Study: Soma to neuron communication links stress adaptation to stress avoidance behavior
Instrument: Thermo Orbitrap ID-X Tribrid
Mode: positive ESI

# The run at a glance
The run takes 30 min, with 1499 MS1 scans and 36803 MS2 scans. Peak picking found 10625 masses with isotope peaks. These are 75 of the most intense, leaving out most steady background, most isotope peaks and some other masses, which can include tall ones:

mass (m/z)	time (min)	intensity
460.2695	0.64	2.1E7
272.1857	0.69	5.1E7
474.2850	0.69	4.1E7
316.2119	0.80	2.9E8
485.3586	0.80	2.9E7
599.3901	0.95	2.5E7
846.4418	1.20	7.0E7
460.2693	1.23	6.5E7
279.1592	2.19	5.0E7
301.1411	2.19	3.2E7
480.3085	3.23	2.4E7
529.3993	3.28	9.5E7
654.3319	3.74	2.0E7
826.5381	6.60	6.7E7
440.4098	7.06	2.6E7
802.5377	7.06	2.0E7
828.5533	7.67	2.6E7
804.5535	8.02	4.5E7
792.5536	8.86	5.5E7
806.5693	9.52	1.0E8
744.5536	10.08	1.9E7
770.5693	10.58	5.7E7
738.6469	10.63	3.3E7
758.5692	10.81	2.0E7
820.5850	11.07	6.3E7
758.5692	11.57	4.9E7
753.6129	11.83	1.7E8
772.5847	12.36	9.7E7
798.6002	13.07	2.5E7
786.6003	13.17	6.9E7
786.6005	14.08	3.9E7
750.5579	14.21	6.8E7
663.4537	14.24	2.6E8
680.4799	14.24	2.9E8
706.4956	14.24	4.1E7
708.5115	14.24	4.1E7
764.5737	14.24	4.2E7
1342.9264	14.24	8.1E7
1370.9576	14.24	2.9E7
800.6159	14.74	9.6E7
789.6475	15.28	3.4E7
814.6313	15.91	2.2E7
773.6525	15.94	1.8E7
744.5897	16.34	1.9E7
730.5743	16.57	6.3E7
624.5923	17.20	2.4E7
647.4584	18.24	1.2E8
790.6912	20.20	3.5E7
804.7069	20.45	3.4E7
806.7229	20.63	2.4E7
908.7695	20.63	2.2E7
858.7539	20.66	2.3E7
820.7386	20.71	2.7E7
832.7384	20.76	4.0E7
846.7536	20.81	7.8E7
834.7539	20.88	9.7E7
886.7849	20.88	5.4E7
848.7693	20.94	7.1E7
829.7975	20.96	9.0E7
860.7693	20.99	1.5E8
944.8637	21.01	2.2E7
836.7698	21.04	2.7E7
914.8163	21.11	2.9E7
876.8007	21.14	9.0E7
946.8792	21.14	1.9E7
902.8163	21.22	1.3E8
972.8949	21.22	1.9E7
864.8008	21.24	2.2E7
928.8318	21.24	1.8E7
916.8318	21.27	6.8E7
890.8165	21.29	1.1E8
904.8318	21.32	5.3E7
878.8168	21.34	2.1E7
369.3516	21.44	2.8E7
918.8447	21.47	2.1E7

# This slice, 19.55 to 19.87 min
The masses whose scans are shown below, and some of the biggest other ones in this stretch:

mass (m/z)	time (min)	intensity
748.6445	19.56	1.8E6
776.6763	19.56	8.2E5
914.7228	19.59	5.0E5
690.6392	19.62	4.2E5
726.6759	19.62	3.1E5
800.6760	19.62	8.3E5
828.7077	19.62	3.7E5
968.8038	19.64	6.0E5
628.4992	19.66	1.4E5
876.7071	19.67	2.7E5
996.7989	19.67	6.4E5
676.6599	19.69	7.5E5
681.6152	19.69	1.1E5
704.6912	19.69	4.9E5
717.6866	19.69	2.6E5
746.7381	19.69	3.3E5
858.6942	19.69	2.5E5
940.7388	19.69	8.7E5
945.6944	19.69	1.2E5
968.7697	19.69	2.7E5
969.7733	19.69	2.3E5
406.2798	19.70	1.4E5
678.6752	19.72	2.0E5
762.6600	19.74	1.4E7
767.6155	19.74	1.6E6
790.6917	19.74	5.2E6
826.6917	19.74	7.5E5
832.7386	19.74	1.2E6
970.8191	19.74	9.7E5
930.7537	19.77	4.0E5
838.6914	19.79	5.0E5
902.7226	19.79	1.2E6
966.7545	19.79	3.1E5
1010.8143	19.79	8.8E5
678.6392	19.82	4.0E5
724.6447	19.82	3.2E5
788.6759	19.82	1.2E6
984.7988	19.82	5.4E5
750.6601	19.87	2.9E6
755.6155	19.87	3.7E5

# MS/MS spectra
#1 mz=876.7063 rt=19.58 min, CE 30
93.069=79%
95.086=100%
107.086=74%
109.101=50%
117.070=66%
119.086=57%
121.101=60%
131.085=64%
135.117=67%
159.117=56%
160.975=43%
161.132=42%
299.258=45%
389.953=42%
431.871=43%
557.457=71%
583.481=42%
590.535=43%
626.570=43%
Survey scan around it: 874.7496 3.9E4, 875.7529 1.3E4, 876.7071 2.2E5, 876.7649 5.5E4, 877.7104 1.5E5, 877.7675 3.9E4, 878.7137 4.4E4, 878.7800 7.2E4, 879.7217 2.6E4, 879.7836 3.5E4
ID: Ion formula C56H94NO6+; adduct and structure open. Estimated probability 1.00. Likely class: Glycerolipids.
Annotated peaks: 626.570: C38H76NO5+; 590.535: C34H72NO6+; 557.457: C39H59NO+•; 299.258: C18H35O3+; 161.132: C12H17+; 159.117: C12H15+; 135.117: C10H15+; 131.085: C10H11+; 121.101: C9H13+; 119.086: C9H11+; 117.070: C9H9+; 109.101: C8H13+; 107.086: C8H11+; 95.086: C7H11+; 93.069: C7H9+

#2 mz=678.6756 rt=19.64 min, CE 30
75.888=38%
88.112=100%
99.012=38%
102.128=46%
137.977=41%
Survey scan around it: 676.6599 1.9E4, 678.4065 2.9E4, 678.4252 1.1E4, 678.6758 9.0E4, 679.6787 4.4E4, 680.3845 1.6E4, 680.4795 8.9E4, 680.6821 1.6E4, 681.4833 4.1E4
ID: Ion formula C44H88NO3+; adduct and structure open. Estimated probability 0.93.
Annotated peaks: 102.128: C6H16N+; 88.112: C5H14N+

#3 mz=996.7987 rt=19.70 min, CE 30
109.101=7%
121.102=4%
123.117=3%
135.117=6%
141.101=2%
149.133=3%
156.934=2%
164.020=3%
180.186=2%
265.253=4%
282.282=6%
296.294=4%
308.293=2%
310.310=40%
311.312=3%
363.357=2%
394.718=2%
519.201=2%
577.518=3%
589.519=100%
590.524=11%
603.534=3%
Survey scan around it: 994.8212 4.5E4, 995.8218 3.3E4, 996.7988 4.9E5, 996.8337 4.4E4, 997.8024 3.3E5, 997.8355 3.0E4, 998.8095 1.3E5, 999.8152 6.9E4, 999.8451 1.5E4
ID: Tentatively CCCCCC=CCC=CCCCCCCCC(=O)OC(COC(=O)CCCCCCCCCCCCCCCC)COP(=O)(O)OCCNC(=O)CCCCCCCCCCCCCCCCC or a related isomer (C58H110NO9P, [M+H]+). Estimated probability 0.53. Likely class: Glycerophospholipids.
Candidates for C58H110NO9P [M+H]+, with the chance of each: CCCCCC=CCC=CCCCCCCCC(=O)OC(COC(=O)CCCCCCCCCCCCCCCC)COP(=O)(O)OCCNC(=O)CCCCCCCCCCCCCCCCC, p=19%; CCCCCC=CCC=CCCCCCCCC(=O)OCC(COP(=O)(O)OCCNC(=O)CCCCCCCCCCCCCCCCC)OC(=O)CCCCCCCCCCCCCCCC, p=13%; other, p=68%
Annotated peaks: 589.519: C38H69O4+; 310.310: C20H40NO+; 135.117: C10H15+; 109.101: C8H13+

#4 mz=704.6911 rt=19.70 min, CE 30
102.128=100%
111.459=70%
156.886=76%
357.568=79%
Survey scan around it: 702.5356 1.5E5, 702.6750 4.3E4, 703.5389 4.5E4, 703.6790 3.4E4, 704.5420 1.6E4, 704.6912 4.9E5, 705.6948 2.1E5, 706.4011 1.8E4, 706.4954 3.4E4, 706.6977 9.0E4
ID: Tentative composition C46H90NO3+. A better scan would help confirm this. Some main peaks are unassigned, so the spectrum may be mixed.

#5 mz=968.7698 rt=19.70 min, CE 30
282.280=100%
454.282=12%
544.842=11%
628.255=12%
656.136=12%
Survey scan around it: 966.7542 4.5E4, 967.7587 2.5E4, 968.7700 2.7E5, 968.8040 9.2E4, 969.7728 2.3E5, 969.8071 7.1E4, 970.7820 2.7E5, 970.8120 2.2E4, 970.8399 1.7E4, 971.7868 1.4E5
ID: Tentative composition C63H102NO6+.

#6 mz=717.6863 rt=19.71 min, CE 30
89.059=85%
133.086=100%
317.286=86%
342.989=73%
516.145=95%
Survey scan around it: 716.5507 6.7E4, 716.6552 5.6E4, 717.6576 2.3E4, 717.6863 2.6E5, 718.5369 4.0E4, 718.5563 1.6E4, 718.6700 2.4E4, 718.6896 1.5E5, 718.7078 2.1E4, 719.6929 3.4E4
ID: Tentative composition C46H89N2O3+. This ion alone may not settle the call.

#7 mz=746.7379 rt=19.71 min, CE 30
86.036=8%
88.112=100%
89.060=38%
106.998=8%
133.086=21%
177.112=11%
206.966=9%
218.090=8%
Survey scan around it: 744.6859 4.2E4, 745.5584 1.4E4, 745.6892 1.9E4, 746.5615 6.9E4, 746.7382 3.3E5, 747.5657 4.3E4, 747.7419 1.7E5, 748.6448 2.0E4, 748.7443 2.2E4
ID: Tentative composition C49H96NO3+. A better scan would help confirm this. Estimated probability 0.74.
Annotated peaks: 88.112: C5H14N+

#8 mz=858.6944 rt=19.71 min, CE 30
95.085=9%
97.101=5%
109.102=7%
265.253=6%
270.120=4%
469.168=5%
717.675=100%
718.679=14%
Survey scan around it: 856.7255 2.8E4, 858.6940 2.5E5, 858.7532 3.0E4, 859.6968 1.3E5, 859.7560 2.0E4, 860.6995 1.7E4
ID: Level 3: PE 44:1 | C49H96NO8P | [M+H]+.
Annotated peaks: 717.675: C47H89O4+ (loss of C2H8NO4P); 265.253: C18H33O+; 109.102: C8H13+; 97.101: C7H13+; 95.085: C7H11+

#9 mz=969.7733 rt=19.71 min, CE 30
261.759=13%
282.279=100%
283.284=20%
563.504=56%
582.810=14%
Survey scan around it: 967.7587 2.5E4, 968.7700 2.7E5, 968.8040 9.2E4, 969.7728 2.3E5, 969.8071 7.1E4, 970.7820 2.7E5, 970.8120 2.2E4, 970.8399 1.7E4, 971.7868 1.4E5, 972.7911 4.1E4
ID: Tentative composition C63H102NO6+. The selected precursor is its M+1 isotope peak. Estimated probability 0.88.

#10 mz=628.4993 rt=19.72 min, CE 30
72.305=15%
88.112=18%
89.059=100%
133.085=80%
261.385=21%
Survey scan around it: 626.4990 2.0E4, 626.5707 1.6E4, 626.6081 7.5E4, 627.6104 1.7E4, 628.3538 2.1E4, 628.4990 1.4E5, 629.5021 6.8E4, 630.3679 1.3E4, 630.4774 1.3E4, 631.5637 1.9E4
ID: Likely formula C32H66O10 ([M+NH4]+, ion C32H70NO10+). Estimated probability 0.72. Likely class: Organooxygen compounds.
Candidates for C32H66O10 [M+NH4]+, with the chance of each: CCCCCCCCCCCCCCOCCOCCOCCOCCOCCOCCOCCOCCOCCO, p=26%; CCCCCCCCOCCOCCOCCOCCOCCOCCOCCOCCOCCOCCCCCC, p=7%; CCCCCCCOCCOCCOCCOCCOCCOCCOCCOCCOCCOCCCCCCC, p=5%; other, p=62%
Annotated peaks: 133.085: C6H13O3+; 89.059: C4H9O2+

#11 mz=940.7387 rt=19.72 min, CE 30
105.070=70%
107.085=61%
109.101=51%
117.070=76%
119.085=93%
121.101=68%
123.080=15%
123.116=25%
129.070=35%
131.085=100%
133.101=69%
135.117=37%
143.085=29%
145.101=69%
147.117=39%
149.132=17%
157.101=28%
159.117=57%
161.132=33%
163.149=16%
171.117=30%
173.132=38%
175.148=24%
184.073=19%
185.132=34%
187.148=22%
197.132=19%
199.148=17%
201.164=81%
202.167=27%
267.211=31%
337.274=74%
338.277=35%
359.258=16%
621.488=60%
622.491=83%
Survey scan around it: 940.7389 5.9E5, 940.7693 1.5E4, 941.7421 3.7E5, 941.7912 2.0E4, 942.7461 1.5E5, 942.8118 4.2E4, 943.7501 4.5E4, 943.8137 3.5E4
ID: Likely formula C61H94O6 ([M+NH4]+, ion C61H98NO6+). Estimated probability 0.98. Likely class: Glycerolipids.
Annotated peaks: 621.488: C41H65O4+; 359.258: C23H35O3+; 337.274: C21H37O3+; 267.211: C20H27+; 201.164: C15H21+; 199.148: C15H19+; 197.132: C15H17+; 187.148: C14H19+; 185.132: C14H17+; 175.148: C13H19+; 173.132: C13H17+; 171.117: C13H15+; 163.149: C12H19+; 161.132: C12H17+; 159.117: C12H15+; 157.101: C12H13+; 149.132: C11H17+; 147.117: C11H15+; 145.101: C11H13+; 143.085: C11H11+; 135.117: C10H15+; 133.101: C10H13+; 131.085: C10H11+; 129.070: C10H9+; 123.116: C9H15+; 123.080: C8H11O+; 121.101: C9H13+; 119.085: C9H11+; 117.070: C9H9+; 109.101: C8H13+; 107.085: C8H11+; 105.070: C8H9+

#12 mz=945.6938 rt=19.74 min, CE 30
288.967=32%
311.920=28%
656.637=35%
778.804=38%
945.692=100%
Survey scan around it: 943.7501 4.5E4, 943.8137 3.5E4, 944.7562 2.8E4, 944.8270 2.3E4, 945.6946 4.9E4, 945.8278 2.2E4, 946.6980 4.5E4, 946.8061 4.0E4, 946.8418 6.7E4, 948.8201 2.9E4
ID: Elutes with scan 11, and together they fit one molecule, C61H94O6, as [M+NH4]+ there and [M+Na]+ here. So this ion is probably C61H94NaO6+.

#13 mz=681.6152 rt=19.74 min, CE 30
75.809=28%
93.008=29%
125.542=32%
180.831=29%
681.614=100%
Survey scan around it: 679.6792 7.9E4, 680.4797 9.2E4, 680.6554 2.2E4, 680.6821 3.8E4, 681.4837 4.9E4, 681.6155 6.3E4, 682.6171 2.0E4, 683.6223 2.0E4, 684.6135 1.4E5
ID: Ion formula C44H82NaO3+; adduct and structure open. This ion alone may not settle the call. Some main peaks are unassigned, so the spectrum may be mixed.

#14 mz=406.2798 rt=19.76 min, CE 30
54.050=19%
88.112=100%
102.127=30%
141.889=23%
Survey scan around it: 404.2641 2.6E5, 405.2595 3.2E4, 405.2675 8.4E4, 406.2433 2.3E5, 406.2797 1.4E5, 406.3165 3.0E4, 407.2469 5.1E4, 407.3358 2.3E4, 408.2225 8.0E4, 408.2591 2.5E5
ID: Tentative composition C20H40NO7+. This ion alone may not settle the call. Estimated probability 0.81. The spectrum may be mixed.
Annotated peaks: 102.127: C6H16N+; 88.112: C5H14N+

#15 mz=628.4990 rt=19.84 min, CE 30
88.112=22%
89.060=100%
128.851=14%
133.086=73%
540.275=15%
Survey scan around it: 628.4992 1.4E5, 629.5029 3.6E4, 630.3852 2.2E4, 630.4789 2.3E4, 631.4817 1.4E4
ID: Tentative composition C32H70NO10+. Estimated probability 0.72.
Annotated peaks: 133.086: C6H13O3+; 89.060: C4H9O2+

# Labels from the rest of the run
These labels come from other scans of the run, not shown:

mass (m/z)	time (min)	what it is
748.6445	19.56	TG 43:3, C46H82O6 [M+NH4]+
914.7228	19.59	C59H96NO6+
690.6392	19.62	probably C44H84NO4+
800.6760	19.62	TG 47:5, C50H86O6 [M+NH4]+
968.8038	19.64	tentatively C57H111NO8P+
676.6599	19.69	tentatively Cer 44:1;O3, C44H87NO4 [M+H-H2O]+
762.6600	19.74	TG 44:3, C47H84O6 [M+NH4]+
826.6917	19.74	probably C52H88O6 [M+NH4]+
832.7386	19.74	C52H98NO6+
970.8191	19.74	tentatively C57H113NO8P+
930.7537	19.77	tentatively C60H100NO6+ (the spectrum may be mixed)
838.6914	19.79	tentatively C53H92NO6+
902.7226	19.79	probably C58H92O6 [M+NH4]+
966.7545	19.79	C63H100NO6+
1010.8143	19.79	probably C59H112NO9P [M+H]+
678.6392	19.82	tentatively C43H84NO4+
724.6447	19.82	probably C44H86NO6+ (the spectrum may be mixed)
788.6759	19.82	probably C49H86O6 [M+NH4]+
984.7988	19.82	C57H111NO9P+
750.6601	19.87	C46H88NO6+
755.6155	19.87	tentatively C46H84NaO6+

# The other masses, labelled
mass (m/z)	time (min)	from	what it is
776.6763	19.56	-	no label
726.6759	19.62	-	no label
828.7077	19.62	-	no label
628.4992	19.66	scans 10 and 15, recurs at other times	probably C32H66O10 [M+NH4]+ (perhaps background, or a peak's tail)
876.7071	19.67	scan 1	C56H94NO6+
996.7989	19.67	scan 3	tentatively CCCCCC=CCC=CCCCCCCCC(=O)OC(COC(=O)CCCCCCCCCCCCCCCC)COP(=O)(O)OCCNC(=O)CCCCCCCCCCCCCCCCC or an isomer, C58H110NO9P [M+H]+
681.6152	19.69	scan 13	probably C44H82NaO3+ (the spectrum may be mixed)
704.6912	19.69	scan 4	tentatively C46H90NO3+ (the spectrum may be mixed)
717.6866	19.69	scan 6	tentatively C46H89N2O3+
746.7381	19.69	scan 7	tentatively C49H96NO3+
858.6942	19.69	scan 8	PE 44:1, C49H96NO8P [M+H]+
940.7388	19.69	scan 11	probably C61H94O6 [M+NH4]+
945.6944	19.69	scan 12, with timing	probably [M+Na]+ of the molecule that gives 940.7388 (C61H94O6)
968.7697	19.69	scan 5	tentatively C63H102NO6+
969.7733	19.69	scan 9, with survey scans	probably an isotope peak of 968.7697
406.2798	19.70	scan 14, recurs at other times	tentatively C20H40NO7+ (the spectrum may be mixed) (perhaps background, or a peak's tail)
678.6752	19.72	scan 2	C44H88NO3+
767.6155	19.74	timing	probably [M+Na]+ of the molecule that gives 762.6600 (TG 44:3)
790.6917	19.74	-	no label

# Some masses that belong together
- At 19.69 min, 2 masses probably come from one molecule, C61H94O6: 940.7388 [M+NH4]+ and 945.6944 [M+Na]+.
- At 19.74 min, 2 masses probably come from one molecule, TG 44:3 (C47H84O6): 762.6600 [M+NH4]+ and 767.6155 [M+Na]+.